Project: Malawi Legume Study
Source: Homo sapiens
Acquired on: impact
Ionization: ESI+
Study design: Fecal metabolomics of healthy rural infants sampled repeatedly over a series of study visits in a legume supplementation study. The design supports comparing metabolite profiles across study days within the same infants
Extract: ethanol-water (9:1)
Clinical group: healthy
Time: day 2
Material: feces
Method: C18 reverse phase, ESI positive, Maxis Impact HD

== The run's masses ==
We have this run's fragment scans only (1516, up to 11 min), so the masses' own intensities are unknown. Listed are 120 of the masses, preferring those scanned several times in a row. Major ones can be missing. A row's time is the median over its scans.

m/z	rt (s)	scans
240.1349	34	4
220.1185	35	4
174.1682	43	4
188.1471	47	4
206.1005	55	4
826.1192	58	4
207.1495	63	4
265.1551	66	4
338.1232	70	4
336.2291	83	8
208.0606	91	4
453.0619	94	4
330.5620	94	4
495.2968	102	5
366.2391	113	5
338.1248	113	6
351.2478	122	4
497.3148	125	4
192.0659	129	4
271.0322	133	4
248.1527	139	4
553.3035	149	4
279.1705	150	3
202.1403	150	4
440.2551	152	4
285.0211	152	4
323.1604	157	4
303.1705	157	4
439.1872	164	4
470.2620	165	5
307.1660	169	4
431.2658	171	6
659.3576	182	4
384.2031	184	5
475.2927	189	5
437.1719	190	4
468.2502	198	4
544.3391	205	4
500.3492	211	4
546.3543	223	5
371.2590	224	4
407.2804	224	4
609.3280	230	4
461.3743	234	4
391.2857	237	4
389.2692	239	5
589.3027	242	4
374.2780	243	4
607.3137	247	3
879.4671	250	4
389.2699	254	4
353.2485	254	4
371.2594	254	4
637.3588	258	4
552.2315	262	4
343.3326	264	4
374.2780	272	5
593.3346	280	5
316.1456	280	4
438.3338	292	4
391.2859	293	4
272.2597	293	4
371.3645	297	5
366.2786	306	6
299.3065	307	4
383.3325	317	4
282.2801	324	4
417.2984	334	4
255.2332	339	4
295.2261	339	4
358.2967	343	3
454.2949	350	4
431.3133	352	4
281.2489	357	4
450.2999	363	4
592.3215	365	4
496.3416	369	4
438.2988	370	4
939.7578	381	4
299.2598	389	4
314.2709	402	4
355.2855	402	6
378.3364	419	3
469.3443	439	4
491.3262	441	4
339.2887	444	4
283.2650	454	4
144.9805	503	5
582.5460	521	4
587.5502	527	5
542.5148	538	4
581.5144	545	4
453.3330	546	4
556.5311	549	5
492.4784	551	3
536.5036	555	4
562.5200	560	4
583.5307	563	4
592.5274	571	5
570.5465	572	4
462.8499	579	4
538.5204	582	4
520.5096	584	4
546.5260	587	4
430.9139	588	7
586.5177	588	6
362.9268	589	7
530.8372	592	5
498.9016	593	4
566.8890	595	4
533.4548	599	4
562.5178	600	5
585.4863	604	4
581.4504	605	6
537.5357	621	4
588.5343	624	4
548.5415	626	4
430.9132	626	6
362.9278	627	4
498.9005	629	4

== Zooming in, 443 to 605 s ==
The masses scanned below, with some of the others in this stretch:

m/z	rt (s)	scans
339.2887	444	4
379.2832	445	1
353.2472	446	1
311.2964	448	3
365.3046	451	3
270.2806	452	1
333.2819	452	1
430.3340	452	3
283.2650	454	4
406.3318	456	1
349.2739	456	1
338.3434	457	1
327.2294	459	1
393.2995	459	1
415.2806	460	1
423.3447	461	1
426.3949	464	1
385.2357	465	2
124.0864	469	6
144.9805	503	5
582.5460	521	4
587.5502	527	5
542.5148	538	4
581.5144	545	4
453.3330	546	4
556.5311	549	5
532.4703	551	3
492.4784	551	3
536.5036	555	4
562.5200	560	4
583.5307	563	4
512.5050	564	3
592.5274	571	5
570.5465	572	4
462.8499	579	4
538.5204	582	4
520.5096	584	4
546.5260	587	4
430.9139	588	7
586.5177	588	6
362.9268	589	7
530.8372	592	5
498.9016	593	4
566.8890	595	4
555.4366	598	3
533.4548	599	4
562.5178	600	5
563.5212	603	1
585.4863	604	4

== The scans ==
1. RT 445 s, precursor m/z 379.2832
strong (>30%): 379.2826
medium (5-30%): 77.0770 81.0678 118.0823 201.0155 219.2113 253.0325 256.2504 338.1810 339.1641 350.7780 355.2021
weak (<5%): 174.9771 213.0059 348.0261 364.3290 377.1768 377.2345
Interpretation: Best ion formula, uncertain: C21H40NaO4+. This scan alone may not settle the call.

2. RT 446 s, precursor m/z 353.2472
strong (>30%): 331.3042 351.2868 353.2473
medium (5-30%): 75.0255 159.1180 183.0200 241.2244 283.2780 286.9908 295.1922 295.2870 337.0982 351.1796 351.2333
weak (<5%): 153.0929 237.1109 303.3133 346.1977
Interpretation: Composition C22H34NaO2+; not identified further. Another ion of the same compound would help confirm this.

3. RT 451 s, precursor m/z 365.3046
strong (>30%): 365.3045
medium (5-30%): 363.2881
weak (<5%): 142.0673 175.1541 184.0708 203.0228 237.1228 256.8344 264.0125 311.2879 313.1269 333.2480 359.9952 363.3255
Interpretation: Best ion formula, uncertain: C23H41O3+. This scan alone may not settle the call.

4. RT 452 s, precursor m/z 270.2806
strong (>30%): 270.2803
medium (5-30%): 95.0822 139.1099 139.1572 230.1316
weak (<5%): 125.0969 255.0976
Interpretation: Best ion formula, uncertain: C17H36NO+. This scan alone may not settle the call.

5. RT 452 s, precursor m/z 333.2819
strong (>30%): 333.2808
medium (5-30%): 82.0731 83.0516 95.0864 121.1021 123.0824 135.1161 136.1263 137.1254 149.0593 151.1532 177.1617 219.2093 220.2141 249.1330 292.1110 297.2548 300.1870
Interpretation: Best ion formula, uncertain: C22H37O2+.

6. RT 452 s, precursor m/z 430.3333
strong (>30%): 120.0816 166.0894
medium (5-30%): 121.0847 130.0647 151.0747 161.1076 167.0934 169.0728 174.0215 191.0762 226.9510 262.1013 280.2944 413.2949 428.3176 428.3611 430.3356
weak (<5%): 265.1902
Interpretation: Composition C27H44NO3+; not identified further.

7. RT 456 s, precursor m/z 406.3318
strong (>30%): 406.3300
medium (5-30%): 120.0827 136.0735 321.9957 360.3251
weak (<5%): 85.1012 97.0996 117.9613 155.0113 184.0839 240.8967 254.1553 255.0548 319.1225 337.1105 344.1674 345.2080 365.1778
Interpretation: Best ion formula, uncertain: C25H44NO3+.

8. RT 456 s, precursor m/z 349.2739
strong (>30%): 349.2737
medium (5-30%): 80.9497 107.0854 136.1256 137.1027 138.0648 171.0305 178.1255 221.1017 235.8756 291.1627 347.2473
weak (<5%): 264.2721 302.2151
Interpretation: Best ion formula, uncertain: C22H37O3+. This scan alone may not settle the call.

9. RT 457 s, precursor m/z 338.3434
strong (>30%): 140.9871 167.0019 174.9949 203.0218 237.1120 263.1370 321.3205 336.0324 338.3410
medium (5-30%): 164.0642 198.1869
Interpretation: Best ion formula, uncertain: C22H44NO+. This scan alone may not settle the call.

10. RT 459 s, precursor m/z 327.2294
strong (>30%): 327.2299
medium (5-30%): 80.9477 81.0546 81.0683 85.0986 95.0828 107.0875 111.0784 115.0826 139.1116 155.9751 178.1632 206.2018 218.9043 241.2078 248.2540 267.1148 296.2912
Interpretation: Best ion formula, uncertain: C20H32NaO2+. Another ion of the same compound would help confirm this.

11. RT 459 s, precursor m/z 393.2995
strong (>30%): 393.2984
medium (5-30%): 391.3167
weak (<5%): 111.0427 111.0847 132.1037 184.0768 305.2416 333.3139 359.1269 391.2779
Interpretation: Best ion formula, uncertain: C24H41O4+. This scan alone may not settle the call.

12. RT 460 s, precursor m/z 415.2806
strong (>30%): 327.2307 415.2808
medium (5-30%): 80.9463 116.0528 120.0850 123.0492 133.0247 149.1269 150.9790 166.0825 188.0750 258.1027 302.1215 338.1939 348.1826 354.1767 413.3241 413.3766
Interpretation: Best ion formula, uncertain: C24H40NaO4+. This scan alone may not settle the call.

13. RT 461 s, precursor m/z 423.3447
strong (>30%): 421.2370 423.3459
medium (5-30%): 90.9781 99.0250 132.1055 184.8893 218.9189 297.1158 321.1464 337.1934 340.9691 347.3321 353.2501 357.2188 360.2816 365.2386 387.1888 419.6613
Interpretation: Best ion formula, uncertain: C24H48NaO4+. Another ion of the same compound would help confirm this.

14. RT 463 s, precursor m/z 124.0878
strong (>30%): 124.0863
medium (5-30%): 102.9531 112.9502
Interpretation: Composition C6H10N3+; not identified further. This scan alone may not settle the call.

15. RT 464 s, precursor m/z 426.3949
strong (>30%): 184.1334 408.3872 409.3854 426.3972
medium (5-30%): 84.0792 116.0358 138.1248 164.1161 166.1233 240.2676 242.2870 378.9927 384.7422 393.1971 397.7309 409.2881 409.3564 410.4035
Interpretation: Best ion formula, uncertain: C26H52NO3+.
Peak assignments:
- m/z 116.0358 C4H6NO3+
- m/z 166.1233 C10H16NO+
- m/z 184.1334 C10H18NO2+
- m/z 240.2676 C16H34N+
- m/z 242.2870 C16H36N+
- m/z 408.3872 C26H50NO2+
- m/z 426.3972 C26H52NO3+ precursor

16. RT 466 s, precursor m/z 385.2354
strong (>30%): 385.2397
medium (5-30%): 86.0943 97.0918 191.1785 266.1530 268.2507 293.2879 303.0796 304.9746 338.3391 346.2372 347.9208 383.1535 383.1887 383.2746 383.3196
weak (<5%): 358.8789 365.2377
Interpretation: Composition C22H34NaO4+; not identified further. Another ion of the same compound would help confirm this.

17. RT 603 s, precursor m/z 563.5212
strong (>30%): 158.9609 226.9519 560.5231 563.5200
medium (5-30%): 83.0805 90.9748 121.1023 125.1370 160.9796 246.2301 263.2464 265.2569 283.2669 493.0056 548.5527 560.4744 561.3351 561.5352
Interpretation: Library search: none. Formula: undetermined. By mass alone: 121.1023 C9H13+.

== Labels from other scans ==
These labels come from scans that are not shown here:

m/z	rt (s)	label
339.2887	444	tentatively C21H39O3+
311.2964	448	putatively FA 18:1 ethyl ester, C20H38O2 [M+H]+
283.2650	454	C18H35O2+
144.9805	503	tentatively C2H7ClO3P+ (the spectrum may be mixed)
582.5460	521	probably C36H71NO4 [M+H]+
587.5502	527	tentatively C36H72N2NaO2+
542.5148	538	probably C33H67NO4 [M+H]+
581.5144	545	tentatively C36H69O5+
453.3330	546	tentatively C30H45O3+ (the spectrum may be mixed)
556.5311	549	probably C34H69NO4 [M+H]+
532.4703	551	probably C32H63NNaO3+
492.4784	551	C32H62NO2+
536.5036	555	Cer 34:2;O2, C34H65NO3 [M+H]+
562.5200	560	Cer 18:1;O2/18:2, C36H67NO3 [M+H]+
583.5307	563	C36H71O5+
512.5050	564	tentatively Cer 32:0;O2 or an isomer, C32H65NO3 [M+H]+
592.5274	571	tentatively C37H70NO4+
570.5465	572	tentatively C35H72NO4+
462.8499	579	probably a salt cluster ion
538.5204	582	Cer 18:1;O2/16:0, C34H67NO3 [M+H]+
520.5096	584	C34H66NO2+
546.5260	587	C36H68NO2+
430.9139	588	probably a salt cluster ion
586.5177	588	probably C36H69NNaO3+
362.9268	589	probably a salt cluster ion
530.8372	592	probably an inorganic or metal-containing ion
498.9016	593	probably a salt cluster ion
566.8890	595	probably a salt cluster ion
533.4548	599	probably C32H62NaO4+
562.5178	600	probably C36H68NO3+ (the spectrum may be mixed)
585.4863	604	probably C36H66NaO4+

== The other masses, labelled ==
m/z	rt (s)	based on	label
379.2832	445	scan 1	tentatively C21H40NaO4+
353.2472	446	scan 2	probably C22H34NaO2+
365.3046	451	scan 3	tentatively C23H41O3+
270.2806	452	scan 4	tentatively C17H36NO+
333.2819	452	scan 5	tentatively C22H37O2+
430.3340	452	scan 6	probably C27H44NO3+
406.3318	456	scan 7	tentatively C25H44NO3+
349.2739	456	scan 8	tentatively C22H37O3+
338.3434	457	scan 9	tentatively C22H44NO+
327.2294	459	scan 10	tentatively C20H32NaO2+
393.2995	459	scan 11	tentatively C24H41O4+
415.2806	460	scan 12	tentatively C24H40NaO4+
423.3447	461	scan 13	tentatively C24H48NaO4+
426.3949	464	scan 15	tentatively C26H52NO3+
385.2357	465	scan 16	probably C22H34NaO4+
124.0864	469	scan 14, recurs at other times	probably C6H10N3+ (perhaps background, or a peak's tail)
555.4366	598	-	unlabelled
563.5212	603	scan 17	unlabelled